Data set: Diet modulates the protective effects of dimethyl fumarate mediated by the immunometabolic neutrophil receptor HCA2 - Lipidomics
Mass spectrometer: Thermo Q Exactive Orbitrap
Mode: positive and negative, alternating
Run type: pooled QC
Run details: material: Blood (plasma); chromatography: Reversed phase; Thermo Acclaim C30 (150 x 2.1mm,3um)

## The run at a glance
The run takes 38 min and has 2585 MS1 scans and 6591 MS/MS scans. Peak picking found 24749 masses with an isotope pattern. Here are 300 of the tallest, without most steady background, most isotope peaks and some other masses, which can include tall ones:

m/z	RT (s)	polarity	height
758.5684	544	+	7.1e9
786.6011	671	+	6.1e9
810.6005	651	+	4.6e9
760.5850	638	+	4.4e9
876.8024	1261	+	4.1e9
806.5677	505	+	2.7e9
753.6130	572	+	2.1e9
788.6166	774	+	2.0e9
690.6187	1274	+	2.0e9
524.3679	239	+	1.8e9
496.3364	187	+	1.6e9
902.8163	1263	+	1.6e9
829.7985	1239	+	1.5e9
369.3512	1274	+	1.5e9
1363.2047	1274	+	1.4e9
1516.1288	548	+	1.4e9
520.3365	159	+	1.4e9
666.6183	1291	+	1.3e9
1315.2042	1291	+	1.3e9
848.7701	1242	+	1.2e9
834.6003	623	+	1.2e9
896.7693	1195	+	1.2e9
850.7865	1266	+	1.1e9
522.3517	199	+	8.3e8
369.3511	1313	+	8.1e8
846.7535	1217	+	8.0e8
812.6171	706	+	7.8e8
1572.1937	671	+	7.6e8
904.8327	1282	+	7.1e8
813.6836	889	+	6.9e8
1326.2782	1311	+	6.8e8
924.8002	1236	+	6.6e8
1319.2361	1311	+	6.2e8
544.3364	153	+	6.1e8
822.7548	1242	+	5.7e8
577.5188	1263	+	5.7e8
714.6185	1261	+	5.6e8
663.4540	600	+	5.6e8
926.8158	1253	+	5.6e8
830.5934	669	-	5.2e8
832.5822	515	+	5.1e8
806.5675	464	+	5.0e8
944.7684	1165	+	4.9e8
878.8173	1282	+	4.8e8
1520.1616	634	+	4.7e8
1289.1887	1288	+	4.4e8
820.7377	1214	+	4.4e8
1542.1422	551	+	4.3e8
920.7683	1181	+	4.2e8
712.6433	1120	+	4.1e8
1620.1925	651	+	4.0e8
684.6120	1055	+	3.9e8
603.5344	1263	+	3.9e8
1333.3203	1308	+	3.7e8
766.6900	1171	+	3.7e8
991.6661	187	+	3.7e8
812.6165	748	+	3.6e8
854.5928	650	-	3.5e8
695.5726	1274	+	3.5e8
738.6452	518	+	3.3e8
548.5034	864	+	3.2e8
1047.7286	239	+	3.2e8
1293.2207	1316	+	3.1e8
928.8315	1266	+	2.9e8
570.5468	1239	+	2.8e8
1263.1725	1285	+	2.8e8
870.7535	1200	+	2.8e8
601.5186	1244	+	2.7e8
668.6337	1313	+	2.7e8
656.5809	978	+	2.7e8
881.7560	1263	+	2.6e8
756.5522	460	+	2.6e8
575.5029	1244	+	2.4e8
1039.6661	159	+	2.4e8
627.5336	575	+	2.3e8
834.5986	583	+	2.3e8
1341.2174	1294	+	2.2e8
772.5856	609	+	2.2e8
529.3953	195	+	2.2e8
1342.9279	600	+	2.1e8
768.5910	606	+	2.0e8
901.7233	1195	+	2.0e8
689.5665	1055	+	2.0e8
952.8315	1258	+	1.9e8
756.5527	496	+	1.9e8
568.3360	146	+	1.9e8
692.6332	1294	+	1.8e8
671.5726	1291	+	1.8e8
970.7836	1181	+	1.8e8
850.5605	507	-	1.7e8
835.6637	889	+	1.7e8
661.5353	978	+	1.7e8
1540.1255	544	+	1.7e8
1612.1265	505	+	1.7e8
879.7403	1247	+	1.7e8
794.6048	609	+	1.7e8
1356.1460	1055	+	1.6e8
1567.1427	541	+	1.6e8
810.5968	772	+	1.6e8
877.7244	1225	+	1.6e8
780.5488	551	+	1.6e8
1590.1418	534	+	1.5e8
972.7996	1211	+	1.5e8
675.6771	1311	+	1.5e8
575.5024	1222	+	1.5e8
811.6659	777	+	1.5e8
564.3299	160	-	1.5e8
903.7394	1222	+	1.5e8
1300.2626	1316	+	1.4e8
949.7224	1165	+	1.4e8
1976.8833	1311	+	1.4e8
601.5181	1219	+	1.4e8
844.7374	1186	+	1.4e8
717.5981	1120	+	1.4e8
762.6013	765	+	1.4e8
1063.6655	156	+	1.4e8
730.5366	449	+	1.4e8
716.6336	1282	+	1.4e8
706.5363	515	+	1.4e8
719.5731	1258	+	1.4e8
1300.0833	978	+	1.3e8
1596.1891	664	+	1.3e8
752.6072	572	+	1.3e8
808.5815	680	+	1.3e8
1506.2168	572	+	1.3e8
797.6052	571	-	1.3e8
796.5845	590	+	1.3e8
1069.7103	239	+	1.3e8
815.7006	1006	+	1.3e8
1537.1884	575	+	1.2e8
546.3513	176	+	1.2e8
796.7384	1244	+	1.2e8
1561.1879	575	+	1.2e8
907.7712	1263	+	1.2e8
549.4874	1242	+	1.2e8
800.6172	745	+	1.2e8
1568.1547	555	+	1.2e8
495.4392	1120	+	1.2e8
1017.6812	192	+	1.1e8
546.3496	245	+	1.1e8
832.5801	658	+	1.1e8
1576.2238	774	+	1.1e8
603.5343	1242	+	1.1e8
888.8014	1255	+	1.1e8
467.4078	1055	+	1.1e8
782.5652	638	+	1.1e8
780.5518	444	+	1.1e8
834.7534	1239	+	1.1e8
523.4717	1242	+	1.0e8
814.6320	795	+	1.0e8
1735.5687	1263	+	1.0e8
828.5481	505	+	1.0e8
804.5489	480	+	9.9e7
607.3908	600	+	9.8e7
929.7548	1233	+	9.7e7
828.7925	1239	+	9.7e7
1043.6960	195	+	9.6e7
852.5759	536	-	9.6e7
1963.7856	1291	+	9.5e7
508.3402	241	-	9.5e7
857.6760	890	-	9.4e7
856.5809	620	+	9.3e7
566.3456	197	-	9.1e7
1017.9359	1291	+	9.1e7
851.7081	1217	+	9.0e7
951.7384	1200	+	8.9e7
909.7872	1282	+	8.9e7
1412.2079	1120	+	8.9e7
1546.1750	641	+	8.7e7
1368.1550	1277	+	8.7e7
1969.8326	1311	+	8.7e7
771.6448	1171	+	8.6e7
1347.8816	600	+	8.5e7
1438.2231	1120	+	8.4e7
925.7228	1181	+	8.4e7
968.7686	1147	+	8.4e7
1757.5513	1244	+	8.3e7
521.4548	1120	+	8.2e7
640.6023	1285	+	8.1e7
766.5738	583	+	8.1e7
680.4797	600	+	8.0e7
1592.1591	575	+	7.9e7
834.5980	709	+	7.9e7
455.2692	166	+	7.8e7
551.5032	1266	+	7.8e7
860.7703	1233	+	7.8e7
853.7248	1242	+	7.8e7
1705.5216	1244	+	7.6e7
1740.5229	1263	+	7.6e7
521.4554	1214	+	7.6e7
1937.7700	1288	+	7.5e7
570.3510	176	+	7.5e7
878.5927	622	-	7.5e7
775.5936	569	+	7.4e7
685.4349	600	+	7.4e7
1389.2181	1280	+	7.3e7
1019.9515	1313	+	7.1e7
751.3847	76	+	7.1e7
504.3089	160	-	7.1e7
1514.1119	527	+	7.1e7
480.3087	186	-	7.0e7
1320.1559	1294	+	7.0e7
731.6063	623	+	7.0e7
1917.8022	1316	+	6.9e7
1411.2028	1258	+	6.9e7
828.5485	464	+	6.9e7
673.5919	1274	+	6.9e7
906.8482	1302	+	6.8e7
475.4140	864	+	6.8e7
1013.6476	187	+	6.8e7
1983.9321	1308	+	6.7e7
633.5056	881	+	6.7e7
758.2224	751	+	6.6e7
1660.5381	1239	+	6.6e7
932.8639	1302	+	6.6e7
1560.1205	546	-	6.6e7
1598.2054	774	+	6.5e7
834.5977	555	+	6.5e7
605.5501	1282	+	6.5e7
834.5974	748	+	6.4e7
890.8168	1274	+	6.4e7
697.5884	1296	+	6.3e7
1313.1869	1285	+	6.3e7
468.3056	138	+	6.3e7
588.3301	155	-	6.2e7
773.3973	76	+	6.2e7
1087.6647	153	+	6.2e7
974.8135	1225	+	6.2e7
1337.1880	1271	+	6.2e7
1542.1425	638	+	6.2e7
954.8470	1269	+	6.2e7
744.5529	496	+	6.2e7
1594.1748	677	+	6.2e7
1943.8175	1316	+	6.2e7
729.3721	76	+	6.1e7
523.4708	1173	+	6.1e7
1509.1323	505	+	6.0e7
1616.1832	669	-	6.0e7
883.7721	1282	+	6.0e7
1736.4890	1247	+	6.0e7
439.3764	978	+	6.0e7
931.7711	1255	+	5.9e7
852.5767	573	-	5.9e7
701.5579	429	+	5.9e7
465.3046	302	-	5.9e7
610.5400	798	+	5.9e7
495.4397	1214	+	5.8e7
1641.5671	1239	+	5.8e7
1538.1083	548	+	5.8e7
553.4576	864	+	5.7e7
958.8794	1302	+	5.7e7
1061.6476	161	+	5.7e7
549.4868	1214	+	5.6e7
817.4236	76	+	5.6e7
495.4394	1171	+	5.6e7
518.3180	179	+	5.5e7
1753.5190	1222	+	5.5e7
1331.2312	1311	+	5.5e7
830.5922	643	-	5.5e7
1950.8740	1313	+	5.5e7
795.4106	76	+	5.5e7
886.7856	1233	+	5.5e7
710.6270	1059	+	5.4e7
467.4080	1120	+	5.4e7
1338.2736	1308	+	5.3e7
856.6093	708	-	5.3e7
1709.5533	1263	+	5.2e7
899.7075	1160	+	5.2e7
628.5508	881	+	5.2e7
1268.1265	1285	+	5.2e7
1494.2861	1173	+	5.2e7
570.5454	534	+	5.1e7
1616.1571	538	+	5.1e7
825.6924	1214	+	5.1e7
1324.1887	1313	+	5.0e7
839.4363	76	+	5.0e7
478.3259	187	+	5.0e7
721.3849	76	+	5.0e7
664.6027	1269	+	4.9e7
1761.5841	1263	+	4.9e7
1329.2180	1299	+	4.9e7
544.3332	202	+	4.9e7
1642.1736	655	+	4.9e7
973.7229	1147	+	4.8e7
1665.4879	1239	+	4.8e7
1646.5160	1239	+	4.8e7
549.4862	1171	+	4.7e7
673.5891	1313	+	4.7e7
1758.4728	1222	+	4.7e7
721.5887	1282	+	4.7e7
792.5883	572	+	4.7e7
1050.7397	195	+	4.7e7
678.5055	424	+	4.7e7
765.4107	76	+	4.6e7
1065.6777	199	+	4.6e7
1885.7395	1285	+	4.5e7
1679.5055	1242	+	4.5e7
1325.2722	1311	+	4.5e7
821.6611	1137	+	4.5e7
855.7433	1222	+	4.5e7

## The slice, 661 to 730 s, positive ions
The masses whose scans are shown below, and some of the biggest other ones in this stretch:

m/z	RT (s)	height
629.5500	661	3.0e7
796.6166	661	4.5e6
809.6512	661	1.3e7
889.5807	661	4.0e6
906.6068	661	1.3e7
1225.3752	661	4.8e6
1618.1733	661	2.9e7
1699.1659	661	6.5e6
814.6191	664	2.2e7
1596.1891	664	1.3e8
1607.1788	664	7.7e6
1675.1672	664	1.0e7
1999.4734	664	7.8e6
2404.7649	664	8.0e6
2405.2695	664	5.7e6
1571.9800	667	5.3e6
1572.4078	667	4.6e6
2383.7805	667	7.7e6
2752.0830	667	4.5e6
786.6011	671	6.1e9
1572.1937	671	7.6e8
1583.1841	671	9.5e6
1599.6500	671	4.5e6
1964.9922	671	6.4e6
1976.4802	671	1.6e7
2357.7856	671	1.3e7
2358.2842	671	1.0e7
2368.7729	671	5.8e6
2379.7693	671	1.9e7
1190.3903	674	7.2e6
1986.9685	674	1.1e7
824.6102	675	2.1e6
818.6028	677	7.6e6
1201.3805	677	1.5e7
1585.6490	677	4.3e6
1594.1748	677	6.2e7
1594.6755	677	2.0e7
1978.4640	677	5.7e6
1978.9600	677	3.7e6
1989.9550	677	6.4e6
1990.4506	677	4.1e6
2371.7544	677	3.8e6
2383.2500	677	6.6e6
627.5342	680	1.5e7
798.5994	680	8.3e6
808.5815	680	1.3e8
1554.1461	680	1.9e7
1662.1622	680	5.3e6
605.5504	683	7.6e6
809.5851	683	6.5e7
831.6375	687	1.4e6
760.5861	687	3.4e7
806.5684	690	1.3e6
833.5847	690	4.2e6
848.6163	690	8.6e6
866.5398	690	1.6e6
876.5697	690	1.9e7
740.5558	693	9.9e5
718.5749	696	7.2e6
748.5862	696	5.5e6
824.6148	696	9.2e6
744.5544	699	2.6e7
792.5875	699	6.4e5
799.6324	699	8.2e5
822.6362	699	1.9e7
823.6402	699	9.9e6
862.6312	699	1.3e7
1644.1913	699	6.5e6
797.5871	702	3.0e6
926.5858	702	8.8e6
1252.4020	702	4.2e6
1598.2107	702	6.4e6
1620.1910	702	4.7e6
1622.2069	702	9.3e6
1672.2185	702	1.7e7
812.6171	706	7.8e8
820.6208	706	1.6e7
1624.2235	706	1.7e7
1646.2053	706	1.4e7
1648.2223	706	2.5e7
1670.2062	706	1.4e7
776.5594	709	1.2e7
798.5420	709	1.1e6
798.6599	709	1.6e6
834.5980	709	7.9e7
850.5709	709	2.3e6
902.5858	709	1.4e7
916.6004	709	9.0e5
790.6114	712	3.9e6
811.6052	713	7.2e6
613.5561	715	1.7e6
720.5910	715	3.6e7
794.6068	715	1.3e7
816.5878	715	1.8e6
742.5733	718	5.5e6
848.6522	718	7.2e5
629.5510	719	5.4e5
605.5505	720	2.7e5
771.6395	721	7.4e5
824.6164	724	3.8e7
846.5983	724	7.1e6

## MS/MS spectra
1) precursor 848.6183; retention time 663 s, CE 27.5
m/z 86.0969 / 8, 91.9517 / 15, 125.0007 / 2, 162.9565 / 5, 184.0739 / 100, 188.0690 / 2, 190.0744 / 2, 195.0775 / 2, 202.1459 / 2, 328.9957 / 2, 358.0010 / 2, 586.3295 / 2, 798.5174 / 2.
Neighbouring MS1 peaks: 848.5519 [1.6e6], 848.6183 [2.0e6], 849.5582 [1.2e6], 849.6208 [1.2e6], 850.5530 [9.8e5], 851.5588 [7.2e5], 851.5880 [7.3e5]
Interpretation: Ion formula C49H87NO8P+; adduct and structure open. Confidence 0.99. Likely class: Glycerophospholipids.

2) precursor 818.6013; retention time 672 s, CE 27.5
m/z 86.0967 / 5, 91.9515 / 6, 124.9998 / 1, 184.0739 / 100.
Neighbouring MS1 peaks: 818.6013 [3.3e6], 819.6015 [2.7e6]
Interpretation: C48H85NO7P+; most likely C48H84NO7P as [M+H]+. No structure assigned. Confidence 0.89. Likely class: Glycerophospholipids.

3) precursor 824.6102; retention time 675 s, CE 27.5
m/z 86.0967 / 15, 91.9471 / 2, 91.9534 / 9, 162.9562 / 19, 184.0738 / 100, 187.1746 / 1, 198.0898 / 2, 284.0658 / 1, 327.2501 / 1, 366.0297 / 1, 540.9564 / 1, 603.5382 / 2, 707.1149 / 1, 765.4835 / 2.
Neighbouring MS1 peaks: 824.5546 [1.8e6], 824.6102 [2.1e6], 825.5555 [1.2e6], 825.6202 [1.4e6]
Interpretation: C47H87NO8P+; most likely C47H86NO8P as [M+H]+. No structure assigned. Confidence 0.96. Likely class: Glycerophospholipids.

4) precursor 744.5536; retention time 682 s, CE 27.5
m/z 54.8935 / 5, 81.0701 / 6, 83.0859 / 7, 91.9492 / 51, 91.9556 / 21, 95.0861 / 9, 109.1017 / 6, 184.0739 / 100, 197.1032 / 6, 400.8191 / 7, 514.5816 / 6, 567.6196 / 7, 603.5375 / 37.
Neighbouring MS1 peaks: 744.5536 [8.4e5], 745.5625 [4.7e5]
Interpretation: Ion formula C41H79NO8P+; adduct and structure open. Confidence 0.96. Likely class: Glycerophospholipids.

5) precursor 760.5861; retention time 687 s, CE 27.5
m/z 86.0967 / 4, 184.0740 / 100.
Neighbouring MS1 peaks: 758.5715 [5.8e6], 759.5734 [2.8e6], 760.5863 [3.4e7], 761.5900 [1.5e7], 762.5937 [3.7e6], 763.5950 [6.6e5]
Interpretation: C42H83NO8P+; most likely C42H82NO8P as [M+H]+. No structure assigned. Confidence 0.88. Likely class: Glycerophospholipids.

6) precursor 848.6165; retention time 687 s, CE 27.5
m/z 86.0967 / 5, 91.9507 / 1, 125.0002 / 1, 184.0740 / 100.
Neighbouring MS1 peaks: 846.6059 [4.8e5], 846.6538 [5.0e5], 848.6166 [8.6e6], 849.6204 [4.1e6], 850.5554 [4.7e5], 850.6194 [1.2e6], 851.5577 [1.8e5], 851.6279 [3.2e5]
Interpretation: C49H87NO8P+; most likely C49H86NO8P as [M+H]+. No structure assigned. Confidence 0.96. Likely class: Glycerophospholipids.

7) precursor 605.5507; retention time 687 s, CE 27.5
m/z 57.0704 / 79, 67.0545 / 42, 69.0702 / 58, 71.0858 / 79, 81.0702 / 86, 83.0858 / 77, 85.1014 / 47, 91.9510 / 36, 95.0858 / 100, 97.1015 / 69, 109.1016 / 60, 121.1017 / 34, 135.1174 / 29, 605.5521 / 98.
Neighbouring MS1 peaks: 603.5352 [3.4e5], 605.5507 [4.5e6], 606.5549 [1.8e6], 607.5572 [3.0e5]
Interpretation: Ion formula C39H73O4+; adduct and structure open. Confidence 1.00. Likely class: Glycerolipids.

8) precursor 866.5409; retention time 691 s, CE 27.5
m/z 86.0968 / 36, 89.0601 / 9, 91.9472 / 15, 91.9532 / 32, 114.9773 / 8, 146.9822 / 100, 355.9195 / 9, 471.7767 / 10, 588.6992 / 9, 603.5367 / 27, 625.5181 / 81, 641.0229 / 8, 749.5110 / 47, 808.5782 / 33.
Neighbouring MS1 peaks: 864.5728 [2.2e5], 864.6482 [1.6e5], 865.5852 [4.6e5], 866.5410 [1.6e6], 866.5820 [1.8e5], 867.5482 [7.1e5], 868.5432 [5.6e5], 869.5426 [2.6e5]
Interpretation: By mass alone: 89.0601 C4H9O2+, 86.0968 C5H12N+. Often a marker: 86.0968 (leucine or isoleucine immonium); isomers are possible. No confident formula. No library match.

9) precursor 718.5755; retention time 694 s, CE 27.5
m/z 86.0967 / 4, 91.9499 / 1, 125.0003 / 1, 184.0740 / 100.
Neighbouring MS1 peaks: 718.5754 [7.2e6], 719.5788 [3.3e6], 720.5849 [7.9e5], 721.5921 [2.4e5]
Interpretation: C40H81NO7P+; most likely C40H80NO7P as [M+H]+. No structure assigned. Confidence 0.95. Likely class: Glycerophospholipids.

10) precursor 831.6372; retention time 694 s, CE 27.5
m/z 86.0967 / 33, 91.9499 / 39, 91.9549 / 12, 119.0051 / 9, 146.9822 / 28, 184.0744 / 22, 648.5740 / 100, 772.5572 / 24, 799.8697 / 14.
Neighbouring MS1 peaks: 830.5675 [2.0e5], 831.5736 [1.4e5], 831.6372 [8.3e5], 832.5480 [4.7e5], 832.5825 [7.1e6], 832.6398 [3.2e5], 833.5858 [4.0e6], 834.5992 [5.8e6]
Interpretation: C47H89N2NaO6P+; most likely C47H89N2O6P as [M+Na]+. No structure assigned. Confidence 0.95. Likely class: Sphingolipids.

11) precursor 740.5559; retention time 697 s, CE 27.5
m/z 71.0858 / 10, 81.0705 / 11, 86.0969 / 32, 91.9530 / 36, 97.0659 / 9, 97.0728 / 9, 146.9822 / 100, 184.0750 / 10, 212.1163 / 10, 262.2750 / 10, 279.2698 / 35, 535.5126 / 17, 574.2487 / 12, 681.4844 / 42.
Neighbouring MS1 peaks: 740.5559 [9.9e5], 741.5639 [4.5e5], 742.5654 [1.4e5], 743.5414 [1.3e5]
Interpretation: Appears at about the same time as scan 9, and together they fit one molecule, C40H80NO7P, as [M+H]+ there and [M+Na]+ here. That would make the ion C40H80NNaO7P+.

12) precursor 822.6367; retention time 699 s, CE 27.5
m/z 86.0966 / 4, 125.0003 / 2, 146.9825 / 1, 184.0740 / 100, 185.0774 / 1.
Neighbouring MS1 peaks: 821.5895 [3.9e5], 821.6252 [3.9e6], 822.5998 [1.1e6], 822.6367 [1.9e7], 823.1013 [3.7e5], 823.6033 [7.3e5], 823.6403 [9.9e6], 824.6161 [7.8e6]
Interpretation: Lipid: PC O-40:5 (C48H88NO7P, [M+H]+). Sum composition; the individual chains are not resolved.

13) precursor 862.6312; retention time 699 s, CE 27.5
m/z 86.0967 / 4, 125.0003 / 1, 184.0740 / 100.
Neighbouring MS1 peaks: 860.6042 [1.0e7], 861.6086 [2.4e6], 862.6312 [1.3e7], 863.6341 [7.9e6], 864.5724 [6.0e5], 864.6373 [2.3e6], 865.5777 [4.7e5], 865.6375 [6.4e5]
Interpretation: C50H89NO8P+; most likely C50H88NO8P as [M+H]+. No structure assigned. Confidence 0.93. Likely class: Glycerophospholipids.

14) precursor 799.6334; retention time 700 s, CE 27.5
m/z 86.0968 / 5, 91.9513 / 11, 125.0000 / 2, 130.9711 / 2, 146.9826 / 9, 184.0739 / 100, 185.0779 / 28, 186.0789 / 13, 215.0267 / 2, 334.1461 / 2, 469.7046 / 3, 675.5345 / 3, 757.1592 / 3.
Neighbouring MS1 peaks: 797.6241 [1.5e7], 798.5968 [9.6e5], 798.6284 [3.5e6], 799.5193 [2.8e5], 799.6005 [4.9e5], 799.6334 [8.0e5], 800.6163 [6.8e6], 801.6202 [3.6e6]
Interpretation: Ion formula probably C45H88N2O7P+. This ion alone may not settle the call. Confidence 0.70.

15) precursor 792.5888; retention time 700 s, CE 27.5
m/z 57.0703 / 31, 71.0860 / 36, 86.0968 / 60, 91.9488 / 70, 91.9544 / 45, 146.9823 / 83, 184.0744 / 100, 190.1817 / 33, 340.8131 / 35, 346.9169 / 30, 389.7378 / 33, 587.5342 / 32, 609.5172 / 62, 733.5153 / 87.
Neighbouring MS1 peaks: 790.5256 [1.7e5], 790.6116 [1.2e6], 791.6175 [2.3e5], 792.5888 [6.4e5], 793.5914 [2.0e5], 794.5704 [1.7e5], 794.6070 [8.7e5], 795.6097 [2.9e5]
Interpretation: Neutral losses: C3H9N to 733.5153. A weak lead: PC O-38:6, C46H82NO7P, [M+H]+. Confidence 0.66.

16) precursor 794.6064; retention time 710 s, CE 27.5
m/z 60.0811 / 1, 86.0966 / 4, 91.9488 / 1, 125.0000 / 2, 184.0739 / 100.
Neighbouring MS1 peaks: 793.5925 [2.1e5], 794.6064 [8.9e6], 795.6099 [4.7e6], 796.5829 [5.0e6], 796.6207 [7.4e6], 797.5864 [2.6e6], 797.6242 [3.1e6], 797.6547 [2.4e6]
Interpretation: ether phosphatidylcholine; PC O-38:5; C46H84NO7P; [M+H]+. Sum composition; the individual chains are not resolved.

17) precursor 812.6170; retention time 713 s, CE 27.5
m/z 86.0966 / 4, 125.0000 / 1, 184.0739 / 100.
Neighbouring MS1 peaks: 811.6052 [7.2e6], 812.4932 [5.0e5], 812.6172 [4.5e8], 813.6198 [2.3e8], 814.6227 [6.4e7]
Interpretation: Lipid PC 38:3 (C46H86NO8P, [M+H]+); chains and positions are not fixed. Confidence 0.96.

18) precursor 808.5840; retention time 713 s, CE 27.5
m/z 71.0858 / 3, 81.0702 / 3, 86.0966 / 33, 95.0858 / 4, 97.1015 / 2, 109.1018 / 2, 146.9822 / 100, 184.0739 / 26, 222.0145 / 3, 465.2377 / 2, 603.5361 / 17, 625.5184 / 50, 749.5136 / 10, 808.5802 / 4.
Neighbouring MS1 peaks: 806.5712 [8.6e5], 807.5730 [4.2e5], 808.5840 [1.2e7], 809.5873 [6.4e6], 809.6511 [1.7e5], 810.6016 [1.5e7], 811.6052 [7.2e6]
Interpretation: C44H84NNaO8P+; most likely C44H84NO8P as [M+Na]+. No structure assigned. Confidence 0.72. Likely class: Glycerophospholipids.

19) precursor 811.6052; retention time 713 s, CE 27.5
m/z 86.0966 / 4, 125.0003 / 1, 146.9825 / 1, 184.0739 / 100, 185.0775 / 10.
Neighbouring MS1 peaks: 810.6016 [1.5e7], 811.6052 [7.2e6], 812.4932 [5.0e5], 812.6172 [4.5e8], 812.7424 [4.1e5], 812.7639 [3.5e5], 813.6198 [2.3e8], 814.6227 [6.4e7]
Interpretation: Lipid PC 38:4 (C46H84NO8P, [M+H]+); chains and positions are not fixed. What was isolated is the M+1 isotope of that ion. Confidence 0.91.

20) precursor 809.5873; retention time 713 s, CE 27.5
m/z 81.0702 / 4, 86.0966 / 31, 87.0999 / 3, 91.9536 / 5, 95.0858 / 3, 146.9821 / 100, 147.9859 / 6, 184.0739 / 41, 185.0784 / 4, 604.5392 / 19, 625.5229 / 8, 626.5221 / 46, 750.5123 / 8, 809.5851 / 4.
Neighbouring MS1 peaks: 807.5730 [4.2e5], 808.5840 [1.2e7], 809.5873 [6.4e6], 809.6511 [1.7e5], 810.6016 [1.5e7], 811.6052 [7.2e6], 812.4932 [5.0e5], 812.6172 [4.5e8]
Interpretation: A weak lead: PC 36:2, C44H84NO8P, [M+Na]+. What was isolated is the M+1 isotope of that ion. Confidence 0.67.

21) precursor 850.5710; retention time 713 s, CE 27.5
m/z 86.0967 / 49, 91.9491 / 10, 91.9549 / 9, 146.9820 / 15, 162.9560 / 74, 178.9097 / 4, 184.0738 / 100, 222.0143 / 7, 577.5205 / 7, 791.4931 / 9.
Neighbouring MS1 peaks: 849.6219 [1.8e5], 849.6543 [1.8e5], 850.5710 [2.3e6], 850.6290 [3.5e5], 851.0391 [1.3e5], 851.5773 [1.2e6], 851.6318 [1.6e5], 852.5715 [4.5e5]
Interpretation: Appears at about the same time as scan 17, and together they fit one molecule, C46H86NO8P, as [M+H]+ there and [M+K]+ here. Likely the lipid PC 38:3 (C46H86NO8P, [M+K]+). This ion alone may not settle the call. Confidence 0.85.

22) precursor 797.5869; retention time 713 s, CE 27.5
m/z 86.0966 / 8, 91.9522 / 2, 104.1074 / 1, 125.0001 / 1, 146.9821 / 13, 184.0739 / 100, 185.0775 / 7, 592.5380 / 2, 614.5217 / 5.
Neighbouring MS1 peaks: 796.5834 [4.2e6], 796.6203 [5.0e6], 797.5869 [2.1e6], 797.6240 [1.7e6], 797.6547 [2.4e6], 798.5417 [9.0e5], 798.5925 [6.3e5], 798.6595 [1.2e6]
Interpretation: Ion formula probably C45H83NO8P+. The spectrum may be mixed.

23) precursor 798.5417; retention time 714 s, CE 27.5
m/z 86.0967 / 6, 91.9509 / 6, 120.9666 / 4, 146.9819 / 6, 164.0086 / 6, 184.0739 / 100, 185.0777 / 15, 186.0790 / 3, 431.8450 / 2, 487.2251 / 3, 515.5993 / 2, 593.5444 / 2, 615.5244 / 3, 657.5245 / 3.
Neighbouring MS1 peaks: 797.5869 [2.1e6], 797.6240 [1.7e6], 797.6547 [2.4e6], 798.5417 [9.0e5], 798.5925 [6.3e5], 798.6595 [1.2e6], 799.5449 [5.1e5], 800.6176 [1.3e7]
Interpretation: Likely the lipid PC 34:1 (C42H82NO8P, [M+K]+). This ion alone may not settle the call. Confidence 0.78. The spectrum may be mixed.

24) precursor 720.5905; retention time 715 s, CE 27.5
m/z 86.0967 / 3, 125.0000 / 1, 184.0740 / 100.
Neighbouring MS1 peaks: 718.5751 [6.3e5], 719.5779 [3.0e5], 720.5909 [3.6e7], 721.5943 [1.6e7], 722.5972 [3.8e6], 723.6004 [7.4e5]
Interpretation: Ion formula C40H83NO7P+; adduct and structure open. Confidence 0.98. Likely class: Glycerophospholipids. A better scan would help confirm this.

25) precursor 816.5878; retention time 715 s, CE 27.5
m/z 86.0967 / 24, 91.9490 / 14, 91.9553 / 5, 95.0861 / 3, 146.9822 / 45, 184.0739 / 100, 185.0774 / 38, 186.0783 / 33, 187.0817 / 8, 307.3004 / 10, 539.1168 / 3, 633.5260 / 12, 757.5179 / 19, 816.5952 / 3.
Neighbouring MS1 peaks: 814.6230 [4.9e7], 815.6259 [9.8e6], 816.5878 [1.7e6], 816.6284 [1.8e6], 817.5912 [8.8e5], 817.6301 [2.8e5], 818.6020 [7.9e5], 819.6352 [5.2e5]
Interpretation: Appears at about the same time as scan 16, and together they fit one molecule, C46H84NO7P, as [M+H]+ there and [M+Na]+ here. The ion is then C46H84NNaO7P+.

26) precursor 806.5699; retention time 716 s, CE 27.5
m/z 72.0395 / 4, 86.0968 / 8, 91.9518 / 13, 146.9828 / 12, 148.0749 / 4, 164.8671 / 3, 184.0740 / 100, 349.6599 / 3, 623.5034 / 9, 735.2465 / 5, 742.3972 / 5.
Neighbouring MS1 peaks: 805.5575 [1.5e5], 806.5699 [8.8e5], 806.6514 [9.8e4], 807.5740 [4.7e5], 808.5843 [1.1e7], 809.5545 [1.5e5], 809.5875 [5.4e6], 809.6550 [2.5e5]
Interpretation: C46H81NO8P+; most likely C46H80NO8P as [M+H]+. No structure assigned. Confidence 0.95. Likely class: Glycerophospholipids.

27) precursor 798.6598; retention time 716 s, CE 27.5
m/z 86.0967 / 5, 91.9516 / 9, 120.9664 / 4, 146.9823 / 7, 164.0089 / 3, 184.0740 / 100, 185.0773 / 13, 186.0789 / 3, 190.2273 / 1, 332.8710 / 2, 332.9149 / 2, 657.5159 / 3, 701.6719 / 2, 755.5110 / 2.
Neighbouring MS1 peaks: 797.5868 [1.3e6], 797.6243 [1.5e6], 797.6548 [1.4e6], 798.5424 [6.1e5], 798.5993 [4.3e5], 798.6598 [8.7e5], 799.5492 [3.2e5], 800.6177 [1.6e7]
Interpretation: Likely the lipid SM 41:3;O2 (C46H89N2O6P, [M+H]+). What was isolated is the M+1 isotope of that ion. Confidence 0.87. The spectrum may be mixed.

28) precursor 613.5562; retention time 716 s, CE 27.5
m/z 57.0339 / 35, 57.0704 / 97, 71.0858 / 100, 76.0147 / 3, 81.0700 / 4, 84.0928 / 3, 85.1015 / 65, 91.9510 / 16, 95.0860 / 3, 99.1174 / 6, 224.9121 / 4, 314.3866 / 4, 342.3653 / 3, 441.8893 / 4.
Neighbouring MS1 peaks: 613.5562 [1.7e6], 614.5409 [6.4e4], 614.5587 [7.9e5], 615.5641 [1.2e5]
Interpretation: By mass alone: 99.1174 C7H15+, 85.1015 C6H13+, 71.0858 C5H11+, 57.0704 C4H9+, 57.0339 C3H5O+. Formula candidates: C41H73O3+ 0.79. If right, neutral C41H72O3, [M+H]+. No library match.

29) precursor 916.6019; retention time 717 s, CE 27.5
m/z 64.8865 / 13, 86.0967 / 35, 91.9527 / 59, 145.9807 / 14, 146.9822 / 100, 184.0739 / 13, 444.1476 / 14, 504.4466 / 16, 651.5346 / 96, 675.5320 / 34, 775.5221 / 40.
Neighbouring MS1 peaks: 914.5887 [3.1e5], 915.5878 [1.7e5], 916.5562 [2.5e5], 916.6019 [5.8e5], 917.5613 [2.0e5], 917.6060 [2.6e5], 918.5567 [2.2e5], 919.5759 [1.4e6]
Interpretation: Ion formula probably C50H88NNaO10P+. This ion alone may not settle the call. Confidence 0.60.

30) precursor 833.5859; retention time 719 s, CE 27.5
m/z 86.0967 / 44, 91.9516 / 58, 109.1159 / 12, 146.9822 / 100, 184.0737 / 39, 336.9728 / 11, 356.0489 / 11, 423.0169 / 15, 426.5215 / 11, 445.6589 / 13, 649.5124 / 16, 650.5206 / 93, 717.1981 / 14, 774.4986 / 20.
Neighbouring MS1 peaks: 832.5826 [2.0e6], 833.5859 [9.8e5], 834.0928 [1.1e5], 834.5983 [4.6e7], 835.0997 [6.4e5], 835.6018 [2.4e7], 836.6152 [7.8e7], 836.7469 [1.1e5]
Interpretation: Lipid PC 38:4 (C46H84NO8P, [M+Na]+); chains and positions are not fixed. What was isolated is the M+1 isotope of that ion. Confidence 0.90.

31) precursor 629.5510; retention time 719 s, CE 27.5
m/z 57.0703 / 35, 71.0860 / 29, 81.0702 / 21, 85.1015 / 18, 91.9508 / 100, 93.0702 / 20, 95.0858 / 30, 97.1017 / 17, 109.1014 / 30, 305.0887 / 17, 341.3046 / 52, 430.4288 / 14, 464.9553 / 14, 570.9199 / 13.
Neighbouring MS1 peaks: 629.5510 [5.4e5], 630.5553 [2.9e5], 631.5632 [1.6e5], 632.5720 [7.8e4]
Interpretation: Ion formula probably C41H73O4+. A better scan would help confirm this. Confidence 0.72.

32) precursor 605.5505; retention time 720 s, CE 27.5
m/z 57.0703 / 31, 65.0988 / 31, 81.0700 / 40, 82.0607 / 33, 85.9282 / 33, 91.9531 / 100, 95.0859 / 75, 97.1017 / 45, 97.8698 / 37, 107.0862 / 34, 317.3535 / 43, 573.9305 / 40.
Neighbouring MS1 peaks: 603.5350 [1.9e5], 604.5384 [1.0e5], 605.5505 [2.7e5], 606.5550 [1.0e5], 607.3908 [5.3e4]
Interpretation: Ion formula probably C39H73O4+. Much of the strong signal is not assigned to this ion.

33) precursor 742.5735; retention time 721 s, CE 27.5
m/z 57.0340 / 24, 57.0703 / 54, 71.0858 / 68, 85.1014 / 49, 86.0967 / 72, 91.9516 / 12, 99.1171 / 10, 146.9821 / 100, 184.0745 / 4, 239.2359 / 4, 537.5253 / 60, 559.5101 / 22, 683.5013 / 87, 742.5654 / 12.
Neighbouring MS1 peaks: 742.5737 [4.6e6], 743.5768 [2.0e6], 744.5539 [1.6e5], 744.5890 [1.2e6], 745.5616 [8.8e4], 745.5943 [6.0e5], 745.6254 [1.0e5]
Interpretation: Neutral losses: C3H9N to 683.5013. C40H82NNaO7P+; most likely C40H82NO7P as [M+Na]+. No structure assigned. Confidence 0.86. Likely class: Glycerophospholipids.

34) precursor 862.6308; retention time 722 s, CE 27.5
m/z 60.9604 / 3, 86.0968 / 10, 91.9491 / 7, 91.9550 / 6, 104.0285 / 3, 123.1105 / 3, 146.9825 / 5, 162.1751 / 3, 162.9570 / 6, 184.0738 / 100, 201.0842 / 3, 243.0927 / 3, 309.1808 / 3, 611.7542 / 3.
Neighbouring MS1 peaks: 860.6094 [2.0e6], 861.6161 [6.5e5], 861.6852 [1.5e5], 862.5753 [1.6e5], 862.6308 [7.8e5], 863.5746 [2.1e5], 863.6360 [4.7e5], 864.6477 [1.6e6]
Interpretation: C50H89NO8P+; most likely C50H88NO8P as [M+H]+. No structure assigned. A better scan would help confirm this. Confidence 0.73.

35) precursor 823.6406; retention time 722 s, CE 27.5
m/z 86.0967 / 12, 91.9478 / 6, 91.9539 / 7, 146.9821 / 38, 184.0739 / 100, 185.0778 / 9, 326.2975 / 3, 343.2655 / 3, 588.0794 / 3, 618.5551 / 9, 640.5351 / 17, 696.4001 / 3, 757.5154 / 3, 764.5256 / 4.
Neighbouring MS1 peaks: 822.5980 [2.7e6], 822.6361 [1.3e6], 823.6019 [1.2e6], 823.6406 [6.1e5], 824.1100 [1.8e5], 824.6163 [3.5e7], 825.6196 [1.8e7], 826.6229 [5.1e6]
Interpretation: Likely the lipid PC O-40:5 (C48H88NO7P, [M+H]+). What was isolated is the M+1 isotope of that ion. Confidence 0.74. The spectrum may be mixed.

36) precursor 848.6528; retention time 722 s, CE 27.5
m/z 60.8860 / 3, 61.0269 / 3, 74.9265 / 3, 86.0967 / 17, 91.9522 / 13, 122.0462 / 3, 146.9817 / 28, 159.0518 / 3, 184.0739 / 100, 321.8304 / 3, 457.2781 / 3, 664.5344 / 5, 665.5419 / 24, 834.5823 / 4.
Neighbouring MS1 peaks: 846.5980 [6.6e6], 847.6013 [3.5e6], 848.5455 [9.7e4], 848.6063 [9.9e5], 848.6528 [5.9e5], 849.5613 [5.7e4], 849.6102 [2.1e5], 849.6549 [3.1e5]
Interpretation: C50H91NO7P+; most likely C50H90NO7P as [M+H]+. No structure assigned. A better scan would help confirm this. Confidence 0.82. The spectrum may be mixed.

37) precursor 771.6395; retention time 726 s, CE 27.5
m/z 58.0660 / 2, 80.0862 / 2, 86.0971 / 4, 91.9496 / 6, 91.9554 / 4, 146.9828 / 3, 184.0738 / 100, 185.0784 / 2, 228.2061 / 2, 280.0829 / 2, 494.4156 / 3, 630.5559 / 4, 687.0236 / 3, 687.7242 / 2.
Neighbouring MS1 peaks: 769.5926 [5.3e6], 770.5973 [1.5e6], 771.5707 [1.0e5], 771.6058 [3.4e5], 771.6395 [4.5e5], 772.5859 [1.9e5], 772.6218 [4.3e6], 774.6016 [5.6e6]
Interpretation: Likely the lipid SM 39:2;O2 (C44H87N2O6P, [M+H]+). A better scan would help confirm this. Confidence 0.85.

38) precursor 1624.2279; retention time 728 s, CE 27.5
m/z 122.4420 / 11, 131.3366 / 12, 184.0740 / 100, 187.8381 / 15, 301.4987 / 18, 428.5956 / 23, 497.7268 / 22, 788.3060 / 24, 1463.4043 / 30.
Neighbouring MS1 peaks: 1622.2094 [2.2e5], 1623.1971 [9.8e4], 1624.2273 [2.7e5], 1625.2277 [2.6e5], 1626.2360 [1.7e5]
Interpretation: This mass peaks at the same time as that of scan 17, and together they fit one molecule, C46H86NO8P, as [M+H]+ there and [2M+H]+ here. That would make the ion C92H173N2O16P2+.

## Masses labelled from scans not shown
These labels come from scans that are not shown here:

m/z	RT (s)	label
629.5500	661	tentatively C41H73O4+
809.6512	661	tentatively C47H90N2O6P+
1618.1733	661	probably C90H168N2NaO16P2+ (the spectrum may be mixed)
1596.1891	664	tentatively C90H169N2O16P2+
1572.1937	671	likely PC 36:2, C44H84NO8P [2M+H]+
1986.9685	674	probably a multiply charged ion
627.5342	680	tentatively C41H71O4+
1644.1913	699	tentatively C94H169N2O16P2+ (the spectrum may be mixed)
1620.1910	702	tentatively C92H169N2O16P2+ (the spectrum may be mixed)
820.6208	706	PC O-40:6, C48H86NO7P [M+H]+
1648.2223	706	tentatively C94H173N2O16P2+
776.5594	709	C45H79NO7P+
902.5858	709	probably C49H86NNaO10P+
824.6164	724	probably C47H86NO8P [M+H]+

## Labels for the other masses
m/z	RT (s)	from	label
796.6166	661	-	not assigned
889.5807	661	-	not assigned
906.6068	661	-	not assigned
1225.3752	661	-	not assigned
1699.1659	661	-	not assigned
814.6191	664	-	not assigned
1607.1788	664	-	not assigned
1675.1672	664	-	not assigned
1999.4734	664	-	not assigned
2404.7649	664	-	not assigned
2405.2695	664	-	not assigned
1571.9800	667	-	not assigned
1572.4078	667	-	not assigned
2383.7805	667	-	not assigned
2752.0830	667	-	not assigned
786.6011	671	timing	probably [M+H]+ of the molecule that gives 1572.1937 (likely PC 36:2)
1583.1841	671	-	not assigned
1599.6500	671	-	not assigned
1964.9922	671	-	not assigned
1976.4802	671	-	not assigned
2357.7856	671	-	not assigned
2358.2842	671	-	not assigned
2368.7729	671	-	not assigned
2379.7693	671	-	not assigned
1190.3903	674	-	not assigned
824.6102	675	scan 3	probably C47H86NO8P [M+H]+
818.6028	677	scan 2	probably C48H84NO7P [M+H]+
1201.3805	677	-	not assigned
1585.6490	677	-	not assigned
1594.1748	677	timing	probably [2M+Na]+ of the molecule that gives 808.5815 (C44H84NO8P)
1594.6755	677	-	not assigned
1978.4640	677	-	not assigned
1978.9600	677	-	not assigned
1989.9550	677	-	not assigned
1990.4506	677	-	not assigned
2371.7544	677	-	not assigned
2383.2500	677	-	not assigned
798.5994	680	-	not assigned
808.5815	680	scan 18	probably C44H84NO8P [M+Na]+
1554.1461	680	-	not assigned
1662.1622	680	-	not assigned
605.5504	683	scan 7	C39H73O4+
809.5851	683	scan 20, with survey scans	probably an isotope peak of 808.5815
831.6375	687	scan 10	probably C47H89N2O6P [M+Na]+
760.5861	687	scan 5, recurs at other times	probably C42H82NO8P [M+H]+ (perhaps background, or a peak's tail)
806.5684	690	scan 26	probably C46H80NO8P [M+H]+
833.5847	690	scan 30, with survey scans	probably an isotope peak of 832.5812
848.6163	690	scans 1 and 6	probably C49H86NO8P [M+H]+
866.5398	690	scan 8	not assigned
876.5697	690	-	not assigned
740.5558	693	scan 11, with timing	probably [M+Na]+ of the molecule that gives 718.5749 (C40H80NO7P)
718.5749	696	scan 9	probably C40H80NO7P [M+H]+
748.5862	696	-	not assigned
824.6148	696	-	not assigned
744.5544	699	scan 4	C41H79NO8P+
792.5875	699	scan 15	tentatively PC O-38:6, C46H82NO7P [M+H]+
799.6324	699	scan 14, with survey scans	probably an isotope peak of 796.6212, and not the ion that its scan alone suggests
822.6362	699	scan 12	PC O-40:5, C48H88NO7P [M+H]+
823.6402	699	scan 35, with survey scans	probably an isotope peak of 822.6362
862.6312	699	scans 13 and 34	probably C50H88NO8P [M+H]+
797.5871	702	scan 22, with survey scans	probably an isotope peak of 796.5836
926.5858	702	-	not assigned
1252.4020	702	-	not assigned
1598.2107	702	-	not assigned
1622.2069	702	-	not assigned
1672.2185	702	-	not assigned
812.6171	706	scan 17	PC 38:3, C46H86NO8P [M+H]+
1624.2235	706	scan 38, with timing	probably [2M+H]+ of the molecule that gives 812.6171 (PC 38:3)
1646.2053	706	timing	probably [2M+Na]+ of the molecule that gives 812.6171 (PC 38:3)
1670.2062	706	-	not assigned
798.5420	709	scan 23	likely PC 34:1, C42H82NO8P [M+K]+ (the spectrum may be mixed)
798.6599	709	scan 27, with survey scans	probably an isotope peak of 797.6550
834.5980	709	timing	probably [M+Na]+ of the molecule that gives 812.6171 (PC 38:3)
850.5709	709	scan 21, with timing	probably [M+K]+ of the molecule that gives 812.6171 (PC 38:3)
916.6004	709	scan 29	tentatively C50H88NNaO10P+
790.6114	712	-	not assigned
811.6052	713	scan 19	perhaps an isotope peak of C46H85NO8P+
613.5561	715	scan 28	not assigned
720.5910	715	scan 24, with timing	probably [M+H]+ of the molecule that gives 742.5733 (C40H82NO7P)
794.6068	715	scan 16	PC O-38:5, C46H84NO7P [M+H]+
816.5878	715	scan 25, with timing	probably [M+Na]+ of the molecule that gives 794.6068 (PC O-38:5)
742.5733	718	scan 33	probably C40H82NO7P [M+Na]+
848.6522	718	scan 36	probably C50H90NO7P [M+H]+ (the spectrum may be mixed)
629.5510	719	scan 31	tentatively C41H73O4+
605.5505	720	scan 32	tentatively C39H73O4+ (the spectrum may be mixed)
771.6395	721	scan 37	likely SM 39:2;O2, C44H87N2O6P [M+H]+
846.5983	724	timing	probably [M+Na]+ of the molecule that gives 824.6164 (C47H86NO8P)

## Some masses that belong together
- At 671 s, 2 masses probably come from one molecule, likely PC 36:2 (C44H84NO8P): 1572.1937 [2M+H]+ and 786.6011 [M+H]+.
- At 680 s, 2 masses probably come from one molecule, C44H84NO8P: 808.5815 [M+Na]+ and 1594.1748 [2M+Na]+.
- At 696 s, 2 masses probably come from one molecule, C40H80NO7P: 718.5749 [M+H]+ and 740.5558 [M+Na]+.
- At 706 s, 5 masses probably come from one molecule, PC 38:3 (C46H86NO8P): 812.6171 [M+H]+, 834.5980 [M+Na]+, 850.5709 [M+K]+, 1624.2235 [2M+H]+ and 1646.2053 [2M+Na]+.
- At 715 s, 2 masses probably come from one molecule, PC O-38:5 (C46H84NO7P): 794.6068 [M+H]+ and 816.5878 [M+Na]+.
- At 718 s, 2 masses probably come from one molecule, C40H82NO7P: 742.5733 [M+Na]+ and 720.5910 [M+H]+.
- At 724 s, 2 masses probably come from one molecule, C47H86NO8P: 824.6164 [M+H]+ and 846.5983 [M+Na]+.